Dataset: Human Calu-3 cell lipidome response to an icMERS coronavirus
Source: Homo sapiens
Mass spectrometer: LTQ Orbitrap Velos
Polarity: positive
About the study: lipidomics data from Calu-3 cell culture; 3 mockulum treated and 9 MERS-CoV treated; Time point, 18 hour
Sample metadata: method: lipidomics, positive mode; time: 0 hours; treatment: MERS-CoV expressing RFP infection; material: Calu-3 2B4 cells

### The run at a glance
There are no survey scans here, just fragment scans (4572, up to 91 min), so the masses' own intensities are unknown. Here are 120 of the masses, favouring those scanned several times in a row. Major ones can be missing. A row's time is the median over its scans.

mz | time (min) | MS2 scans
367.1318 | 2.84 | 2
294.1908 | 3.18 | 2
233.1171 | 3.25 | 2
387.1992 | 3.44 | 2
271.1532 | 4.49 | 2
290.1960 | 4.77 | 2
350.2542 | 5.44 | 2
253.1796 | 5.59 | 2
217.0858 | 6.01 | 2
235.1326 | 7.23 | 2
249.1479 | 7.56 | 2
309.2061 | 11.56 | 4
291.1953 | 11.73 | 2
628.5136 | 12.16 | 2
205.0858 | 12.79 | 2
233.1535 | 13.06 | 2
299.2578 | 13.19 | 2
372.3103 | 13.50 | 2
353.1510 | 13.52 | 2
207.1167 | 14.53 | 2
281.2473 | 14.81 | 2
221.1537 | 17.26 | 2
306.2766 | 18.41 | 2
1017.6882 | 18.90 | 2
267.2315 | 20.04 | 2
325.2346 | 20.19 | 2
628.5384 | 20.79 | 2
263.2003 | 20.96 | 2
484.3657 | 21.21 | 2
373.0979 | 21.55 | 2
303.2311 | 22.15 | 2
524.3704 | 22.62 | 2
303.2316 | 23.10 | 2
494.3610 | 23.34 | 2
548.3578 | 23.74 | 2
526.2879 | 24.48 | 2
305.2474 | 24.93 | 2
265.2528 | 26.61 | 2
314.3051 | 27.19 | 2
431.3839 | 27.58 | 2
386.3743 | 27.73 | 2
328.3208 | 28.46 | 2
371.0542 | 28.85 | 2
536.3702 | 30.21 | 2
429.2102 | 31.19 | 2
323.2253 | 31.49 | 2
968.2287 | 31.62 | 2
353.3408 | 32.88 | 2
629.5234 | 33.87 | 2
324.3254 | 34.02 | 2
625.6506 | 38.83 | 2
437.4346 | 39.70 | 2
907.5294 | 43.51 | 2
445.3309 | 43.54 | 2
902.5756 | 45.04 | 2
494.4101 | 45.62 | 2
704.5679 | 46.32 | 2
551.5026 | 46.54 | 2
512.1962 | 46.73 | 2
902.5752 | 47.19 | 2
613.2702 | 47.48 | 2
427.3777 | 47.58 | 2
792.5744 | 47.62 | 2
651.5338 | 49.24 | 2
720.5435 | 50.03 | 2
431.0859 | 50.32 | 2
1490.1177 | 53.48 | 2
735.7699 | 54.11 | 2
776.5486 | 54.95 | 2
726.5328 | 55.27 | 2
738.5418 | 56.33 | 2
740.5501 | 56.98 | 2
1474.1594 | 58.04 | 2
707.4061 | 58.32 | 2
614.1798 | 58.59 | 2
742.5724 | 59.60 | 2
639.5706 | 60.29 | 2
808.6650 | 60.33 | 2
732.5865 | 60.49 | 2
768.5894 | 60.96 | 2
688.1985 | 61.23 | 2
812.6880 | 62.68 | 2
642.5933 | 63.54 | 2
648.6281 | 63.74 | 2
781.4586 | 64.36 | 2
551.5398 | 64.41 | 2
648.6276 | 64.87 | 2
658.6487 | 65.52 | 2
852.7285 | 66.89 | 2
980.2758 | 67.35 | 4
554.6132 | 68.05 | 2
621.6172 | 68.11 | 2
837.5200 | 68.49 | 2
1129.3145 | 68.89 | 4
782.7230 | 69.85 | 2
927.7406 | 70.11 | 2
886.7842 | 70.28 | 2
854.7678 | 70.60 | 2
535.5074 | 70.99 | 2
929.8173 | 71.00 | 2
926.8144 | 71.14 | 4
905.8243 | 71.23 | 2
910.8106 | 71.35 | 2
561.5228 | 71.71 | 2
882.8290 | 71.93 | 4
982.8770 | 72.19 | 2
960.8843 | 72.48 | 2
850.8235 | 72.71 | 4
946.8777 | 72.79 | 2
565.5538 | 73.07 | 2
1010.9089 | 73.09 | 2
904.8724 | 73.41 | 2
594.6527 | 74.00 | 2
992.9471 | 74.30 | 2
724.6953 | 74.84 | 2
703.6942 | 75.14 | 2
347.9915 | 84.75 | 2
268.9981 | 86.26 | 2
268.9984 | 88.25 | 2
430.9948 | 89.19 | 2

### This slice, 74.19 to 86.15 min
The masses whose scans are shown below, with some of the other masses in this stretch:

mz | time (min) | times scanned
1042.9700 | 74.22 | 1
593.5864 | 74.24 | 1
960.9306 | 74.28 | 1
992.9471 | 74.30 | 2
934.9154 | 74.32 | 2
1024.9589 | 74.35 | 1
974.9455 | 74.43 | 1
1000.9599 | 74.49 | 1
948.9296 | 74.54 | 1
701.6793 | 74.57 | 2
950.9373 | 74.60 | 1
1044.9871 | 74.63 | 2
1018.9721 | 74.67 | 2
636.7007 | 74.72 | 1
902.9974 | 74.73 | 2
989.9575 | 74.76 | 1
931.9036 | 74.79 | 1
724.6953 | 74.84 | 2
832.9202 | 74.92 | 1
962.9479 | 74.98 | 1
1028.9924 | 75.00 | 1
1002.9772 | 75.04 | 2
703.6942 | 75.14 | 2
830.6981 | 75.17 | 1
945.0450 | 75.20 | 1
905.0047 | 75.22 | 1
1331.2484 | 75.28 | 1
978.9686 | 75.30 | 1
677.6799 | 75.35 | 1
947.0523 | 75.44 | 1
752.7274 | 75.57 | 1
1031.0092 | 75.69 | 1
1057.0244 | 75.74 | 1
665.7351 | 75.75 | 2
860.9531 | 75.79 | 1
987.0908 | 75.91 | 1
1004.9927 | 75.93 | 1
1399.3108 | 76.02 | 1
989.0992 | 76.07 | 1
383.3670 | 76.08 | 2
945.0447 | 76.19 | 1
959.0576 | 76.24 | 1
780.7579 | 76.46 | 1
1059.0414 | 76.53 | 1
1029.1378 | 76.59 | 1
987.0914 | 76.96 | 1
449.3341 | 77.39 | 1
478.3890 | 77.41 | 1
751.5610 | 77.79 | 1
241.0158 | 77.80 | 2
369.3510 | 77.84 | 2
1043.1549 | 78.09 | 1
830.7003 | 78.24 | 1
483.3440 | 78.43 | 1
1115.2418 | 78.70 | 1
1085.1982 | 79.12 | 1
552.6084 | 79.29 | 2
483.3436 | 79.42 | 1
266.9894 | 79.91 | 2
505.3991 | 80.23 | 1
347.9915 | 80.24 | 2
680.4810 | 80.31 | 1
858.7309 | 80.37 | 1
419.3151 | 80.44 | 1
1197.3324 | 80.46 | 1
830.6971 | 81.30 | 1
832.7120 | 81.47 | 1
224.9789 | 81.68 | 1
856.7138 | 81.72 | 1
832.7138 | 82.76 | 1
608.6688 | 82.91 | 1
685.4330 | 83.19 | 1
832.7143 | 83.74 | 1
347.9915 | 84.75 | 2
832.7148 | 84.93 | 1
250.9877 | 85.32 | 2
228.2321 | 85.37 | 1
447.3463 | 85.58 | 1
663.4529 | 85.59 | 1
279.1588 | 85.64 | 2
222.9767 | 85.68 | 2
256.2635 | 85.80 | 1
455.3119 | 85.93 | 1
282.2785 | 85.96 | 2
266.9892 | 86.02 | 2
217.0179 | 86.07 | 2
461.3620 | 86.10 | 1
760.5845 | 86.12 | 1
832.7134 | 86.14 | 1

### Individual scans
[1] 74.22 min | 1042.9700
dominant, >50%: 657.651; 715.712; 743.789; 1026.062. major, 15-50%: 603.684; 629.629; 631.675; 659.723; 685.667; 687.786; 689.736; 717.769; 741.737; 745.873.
Composition C67H128NO6+; not identified further. This scan alone may not settle the call.

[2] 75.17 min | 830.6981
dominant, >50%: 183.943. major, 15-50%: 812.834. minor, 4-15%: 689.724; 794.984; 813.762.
Best ion formula, uncertain: C48H97NO7P+. This scan alone may not settle the call. Much of the strong signal is not assigned to this ion.

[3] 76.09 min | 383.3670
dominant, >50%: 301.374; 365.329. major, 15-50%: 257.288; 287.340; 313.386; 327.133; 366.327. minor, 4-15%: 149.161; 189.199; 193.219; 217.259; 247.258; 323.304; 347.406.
Composition C28H47+; not identified further. This scan alone may not settle the call. Much of the strong signal is not assigned to this ion.

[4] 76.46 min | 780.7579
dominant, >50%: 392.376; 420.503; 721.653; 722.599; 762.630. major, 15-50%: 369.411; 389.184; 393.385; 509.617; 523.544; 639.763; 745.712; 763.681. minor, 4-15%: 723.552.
Best ion formula, uncertain: C53H98NO2+. Much of the strong signal is not assigned to this ion.

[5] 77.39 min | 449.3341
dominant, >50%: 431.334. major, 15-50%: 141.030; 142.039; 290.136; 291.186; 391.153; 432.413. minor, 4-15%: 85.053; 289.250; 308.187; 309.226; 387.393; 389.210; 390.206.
Fragments with one fitting formula: 141.030 C5H5N2O3+. No formula scored well. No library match.

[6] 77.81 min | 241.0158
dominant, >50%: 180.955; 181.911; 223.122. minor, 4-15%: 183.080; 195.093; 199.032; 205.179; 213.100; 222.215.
Likely inorganic or metal-containing ion. This scan alone may not settle the call.

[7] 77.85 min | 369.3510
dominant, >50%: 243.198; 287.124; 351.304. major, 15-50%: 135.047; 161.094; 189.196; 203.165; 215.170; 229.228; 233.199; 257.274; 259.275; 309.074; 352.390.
Composition C27H45+; not identified further. This scan alone may not settle the call. Much of the strong signal is not assigned to this ion.

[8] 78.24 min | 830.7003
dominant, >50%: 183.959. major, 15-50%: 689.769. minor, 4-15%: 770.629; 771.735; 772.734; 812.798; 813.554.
Best ion formula, uncertain: C48H97NO7P+. This scan alone may not settle the call. Much of the strong signal is not assigned to this ion.

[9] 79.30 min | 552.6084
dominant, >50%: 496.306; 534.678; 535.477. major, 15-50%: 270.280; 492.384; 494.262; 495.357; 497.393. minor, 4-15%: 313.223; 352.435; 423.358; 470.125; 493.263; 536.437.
Best ion formula, uncertain: C37H78NO+. This scan alone may not settle the call.

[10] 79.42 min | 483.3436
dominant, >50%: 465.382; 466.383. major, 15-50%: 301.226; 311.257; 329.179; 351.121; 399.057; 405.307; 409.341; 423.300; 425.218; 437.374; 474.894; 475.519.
Best ion formula, uncertain: C29H48NaO4+. This scan alone may not settle the call.

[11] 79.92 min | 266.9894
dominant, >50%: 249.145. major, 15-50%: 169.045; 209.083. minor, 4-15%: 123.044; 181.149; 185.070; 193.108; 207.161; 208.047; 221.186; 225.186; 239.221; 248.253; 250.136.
Likely inorganic or metal-containing ion. This scan alone may not settle the call.

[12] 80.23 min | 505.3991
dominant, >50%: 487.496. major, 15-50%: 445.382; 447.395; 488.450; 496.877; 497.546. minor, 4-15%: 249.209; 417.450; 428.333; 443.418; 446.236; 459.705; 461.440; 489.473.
Best ion formula, uncertain: C30H53N2O4+. This scan alone may not settle the call.

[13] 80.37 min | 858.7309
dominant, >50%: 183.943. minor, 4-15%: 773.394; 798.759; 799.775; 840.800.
Best ion formula, uncertain: C50H101NO7P+. This ion alone may not settle the call. Much of the strong signal is not assigned to this ion.

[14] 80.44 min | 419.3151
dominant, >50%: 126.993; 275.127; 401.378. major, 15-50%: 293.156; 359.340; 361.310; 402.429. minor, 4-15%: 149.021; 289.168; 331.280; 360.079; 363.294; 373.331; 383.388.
Best ion formula, uncertain: C26H43O4+. Much of the strong signal is not assigned to this ion.

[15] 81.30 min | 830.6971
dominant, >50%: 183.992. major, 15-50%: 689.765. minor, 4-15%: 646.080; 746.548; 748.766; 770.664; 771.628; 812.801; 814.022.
Best ion formula, uncertain: C48H97NO7P+.

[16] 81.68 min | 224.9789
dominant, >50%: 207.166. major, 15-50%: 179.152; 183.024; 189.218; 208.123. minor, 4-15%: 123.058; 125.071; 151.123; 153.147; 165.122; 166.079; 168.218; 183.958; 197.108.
No formula scored well. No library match.

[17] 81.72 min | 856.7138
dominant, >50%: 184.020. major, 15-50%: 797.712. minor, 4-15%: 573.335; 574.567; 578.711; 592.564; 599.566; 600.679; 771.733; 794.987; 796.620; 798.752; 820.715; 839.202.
Best ion formula, uncertain: C50H99NO7P+. This scan alone may not settle the call.

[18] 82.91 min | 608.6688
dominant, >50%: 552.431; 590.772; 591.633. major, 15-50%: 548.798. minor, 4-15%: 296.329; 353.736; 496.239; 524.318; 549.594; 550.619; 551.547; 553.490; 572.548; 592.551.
Best ion formula, uncertain: C41H86NO+.

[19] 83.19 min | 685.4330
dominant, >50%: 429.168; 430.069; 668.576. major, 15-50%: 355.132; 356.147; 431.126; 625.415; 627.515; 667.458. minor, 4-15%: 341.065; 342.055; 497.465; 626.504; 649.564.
Composition C42H63NaO4P+; not identified further. This ion alone may not settle the call.

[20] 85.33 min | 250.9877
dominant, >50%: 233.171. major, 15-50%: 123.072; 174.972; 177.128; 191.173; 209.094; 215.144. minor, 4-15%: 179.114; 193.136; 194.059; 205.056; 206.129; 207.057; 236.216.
Likely inorganic or metal-containing ion. This scan alone may not settle the call.

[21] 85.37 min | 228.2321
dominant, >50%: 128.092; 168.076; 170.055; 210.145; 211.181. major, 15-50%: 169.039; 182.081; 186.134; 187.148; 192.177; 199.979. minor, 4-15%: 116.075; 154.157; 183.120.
Best ion formula, uncertain: C14H30NO+. This scan alone may not settle the call. Much of the strong signal is not assigned to this ion.

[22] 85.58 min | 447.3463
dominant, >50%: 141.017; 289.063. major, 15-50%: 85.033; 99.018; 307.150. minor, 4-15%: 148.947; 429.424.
Best ion formula, uncertain: C28H47O4+. This scan alone may not settle the call. Much of the strong signal is not assigned to this ion.

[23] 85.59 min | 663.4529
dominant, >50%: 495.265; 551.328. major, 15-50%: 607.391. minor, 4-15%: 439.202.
Losses from the precursor: C4H8 to 607.391. Peaks explained: 551.328 C34H48O4P+, 495.265 C30H40O4P+. Tentatively Tris(2,4-di-tert-butylphenyl)phosphate, CC(C)(C)c1ccc(OP(=O)(Oc2ccc(C(C)(C)C)cc2C(C)(C)C)Oc2ccc(C(C)(C)C)cc2C(C)(C)C)c(C(C)(C)C)c1 (C42H63O4P, [M+H]+). Likely class: Organic phosphoric acids and derivatives.
Ranked candidates for C42H63O4P [M+H]+: Tris(2,4-di-tert-butylphenyl)phosphate, CC(C)(C)c1ccc(OP(=O)(Oc2ccc(C(C)(C)C)cc2C(C)(C)C)Oc2ccc(C(C)(C)C)cc2C(C)(C)C)c(C(C)(C)C)c1: 0.54 | tris(3,5-ditert-butylphenyl) phosphate, CC(C)(C)c1cc(OP(=O)(Oc2cc(C(C)(C)C)cc(C(C)(C)C)c2)Oc2cc(C(C)(C)C)cc(C(C)(C)C)c2)cc(C(C)(C)C)c1: 0.04 | not listed: 0.42

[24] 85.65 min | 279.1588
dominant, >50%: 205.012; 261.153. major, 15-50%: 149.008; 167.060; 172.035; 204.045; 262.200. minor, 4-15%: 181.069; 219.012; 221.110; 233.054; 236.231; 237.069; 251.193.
Best ion formula, uncertain: C16H23O4+. Much of the strong signal is not assigned to this ion.

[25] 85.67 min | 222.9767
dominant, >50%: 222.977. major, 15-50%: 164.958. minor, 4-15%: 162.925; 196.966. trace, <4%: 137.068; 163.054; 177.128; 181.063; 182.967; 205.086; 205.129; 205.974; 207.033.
Likely inorganic or metal-containing ion.

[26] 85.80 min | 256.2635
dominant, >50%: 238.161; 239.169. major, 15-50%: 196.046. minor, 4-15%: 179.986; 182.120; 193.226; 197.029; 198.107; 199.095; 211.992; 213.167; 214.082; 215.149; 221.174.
Best ion formula, uncertain: C16H34NO+. This scan alone may not settle the call.

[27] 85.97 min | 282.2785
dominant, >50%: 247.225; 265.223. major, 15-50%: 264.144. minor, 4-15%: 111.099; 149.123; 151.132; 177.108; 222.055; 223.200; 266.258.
Best ion formula, uncertain: C18H36NO+. Much of the strong signal is not assigned to this ion.

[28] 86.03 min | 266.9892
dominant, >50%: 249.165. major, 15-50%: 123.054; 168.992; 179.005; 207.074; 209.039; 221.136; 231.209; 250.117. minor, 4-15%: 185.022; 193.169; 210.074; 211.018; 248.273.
Likely inorganic or metal-containing ion. This scan alone may not settle the call.

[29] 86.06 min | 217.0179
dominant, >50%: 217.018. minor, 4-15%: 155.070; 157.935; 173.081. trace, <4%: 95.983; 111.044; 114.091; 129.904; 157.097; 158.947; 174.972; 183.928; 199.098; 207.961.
Fragments with one fitting formula: 111.044 C6H7O2+. No formula scored well. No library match.

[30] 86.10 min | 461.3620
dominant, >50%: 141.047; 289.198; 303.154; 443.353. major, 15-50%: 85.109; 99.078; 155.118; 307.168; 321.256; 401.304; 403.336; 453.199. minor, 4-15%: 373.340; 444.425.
Losses from the precursor: H2O to 443.353. Best ion formula, uncertain: C29H49O4+. Much of the strong signal is not assigned to this ion.

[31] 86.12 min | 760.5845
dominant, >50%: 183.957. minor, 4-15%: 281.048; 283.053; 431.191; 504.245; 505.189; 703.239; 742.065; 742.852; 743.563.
Composition C42H83NO8P+; not identified further. This scan alone may not settle the call.

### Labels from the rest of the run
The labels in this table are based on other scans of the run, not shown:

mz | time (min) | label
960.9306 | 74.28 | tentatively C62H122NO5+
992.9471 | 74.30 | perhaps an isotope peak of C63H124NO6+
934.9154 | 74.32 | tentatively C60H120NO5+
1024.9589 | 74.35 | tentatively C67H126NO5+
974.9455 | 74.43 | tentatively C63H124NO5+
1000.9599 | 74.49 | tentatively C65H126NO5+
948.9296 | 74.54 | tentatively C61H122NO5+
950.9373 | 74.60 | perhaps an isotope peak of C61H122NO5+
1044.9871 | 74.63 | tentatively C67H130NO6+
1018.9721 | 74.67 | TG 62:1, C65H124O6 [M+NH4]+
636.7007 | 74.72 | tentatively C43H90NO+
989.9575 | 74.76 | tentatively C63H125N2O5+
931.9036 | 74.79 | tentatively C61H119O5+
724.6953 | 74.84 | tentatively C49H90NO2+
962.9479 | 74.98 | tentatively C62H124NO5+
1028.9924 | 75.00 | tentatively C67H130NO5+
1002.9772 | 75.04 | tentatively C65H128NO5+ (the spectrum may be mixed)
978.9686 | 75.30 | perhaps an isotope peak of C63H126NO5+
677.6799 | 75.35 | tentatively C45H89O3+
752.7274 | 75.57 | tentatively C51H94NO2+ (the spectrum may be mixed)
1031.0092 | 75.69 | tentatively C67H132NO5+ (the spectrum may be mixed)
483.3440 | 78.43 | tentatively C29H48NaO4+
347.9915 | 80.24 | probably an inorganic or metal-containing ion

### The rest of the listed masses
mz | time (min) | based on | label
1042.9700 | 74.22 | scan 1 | probably C67H128NO6+
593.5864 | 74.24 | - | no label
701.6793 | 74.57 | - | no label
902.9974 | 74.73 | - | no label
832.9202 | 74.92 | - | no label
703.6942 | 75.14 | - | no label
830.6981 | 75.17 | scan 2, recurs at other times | tentatively C48H97NO7P+ (the spectrum may be mixed) (perhaps background, or a peak's tail)
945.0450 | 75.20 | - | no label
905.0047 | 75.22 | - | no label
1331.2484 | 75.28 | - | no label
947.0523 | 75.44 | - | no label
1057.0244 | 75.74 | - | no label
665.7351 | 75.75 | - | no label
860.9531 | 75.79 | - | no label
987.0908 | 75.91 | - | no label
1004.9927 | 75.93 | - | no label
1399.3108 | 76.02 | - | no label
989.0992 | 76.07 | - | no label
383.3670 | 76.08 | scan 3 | probably C28H47+ (the spectrum may be mixed)
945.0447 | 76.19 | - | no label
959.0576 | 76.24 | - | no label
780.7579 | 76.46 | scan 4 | tentatively C53H98NO2+ (the spectrum may be mixed)
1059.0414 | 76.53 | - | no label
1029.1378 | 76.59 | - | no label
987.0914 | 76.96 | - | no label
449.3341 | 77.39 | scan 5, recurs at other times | no label (perhaps background, or a peak's tail)
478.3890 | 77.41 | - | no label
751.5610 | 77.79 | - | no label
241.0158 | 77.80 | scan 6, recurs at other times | probably an inorganic or metal-containing ion (perhaps background, or a peak's tail)
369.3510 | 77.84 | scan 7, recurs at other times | probably C27H45+ (the spectrum may be mixed) (perhaps background, or a peak's tail)
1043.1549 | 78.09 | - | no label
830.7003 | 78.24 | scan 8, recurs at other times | tentatively C48H97NO7P+ (the spectrum may be mixed) (perhaps background, or a peak's tail)
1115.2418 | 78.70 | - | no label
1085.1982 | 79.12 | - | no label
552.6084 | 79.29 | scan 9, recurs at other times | tentatively C37H78NO+ (perhaps background, or a peak's tail)
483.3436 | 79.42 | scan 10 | tentatively C29H48NaO4+
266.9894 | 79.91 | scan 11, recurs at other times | probably an inorganic or metal-containing ion (perhaps background, or a peak's tail)
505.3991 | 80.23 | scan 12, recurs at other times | tentatively C30H53N2O4+ (perhaps background, or a peak's tail)
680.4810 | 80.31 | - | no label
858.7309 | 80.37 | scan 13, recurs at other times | tentatively C50H101NO7P+ (the spectrum may be mixed) (perhaps background, or a peak's tail)
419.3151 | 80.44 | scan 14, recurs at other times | tentatively C26H43O4+ (the spectrum may be mixed) (perhaps background, or a peak's tail)
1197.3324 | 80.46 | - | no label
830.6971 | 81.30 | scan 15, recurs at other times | tentatively C48H97NO7P+ (perhaps background, or a peak's tail)
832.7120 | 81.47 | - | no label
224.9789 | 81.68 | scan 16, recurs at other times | no label (perhaps background, or a peak's tail)
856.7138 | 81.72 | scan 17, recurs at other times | tentatively C50H99NO7P+ (perhaps background, or a peak's tail)
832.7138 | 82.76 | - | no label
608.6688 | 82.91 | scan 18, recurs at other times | tentatively C41H86NO+ (perhaps background, or a peak's tail)
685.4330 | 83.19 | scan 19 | probably C42H63NaO4P+
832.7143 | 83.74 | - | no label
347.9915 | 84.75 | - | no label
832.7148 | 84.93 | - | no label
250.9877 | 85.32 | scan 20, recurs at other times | probably an inorganic or metal-containing ion (perhaps background, or a peak's tail)
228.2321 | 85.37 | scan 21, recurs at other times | tentatively C14H30NO+ (the spectrum may be mixed) (perhaps background, or a peak's tail)
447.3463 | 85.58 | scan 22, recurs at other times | tentatively C28H47O4+ (the spectrum may be mixed) (perhaps background, or a peak's tail)
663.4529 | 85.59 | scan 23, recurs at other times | tentatively Tris(2,4-di-tert-butylphenyl)phosphate, C42H63O4P [M+H]+, usually a lab contaminant (perhaps background, or a peak's tail)
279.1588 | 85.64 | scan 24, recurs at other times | tentatively C16H23O4+ (the spectrum may be mixed) (perhaps background, or a peak's tail)
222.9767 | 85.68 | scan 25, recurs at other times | probably an inorganic or metal-containing ion (perhaps background, or a peak's tail)
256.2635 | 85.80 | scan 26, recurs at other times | tentatively C16H34NO+ (perhaps background, or a peak's tail)
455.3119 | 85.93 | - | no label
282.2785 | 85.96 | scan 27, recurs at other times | tentatively C18H36NO+ (the spectrum may be mixed) (perhaps background, or a peak's tail)
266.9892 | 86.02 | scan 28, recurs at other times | probably an inorganic or metal-containing ion (perhaps background, or a peak's tail)
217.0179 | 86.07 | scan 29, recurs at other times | no label (perhaps background, or a peak's tail)
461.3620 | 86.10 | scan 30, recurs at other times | tentatively C29H49O4+ (the spectrum may be mixed) (perhaps background, or a peak's tail)
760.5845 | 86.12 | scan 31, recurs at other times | probably C42H83NO8P+ (perhaps background, or a peak's tail)
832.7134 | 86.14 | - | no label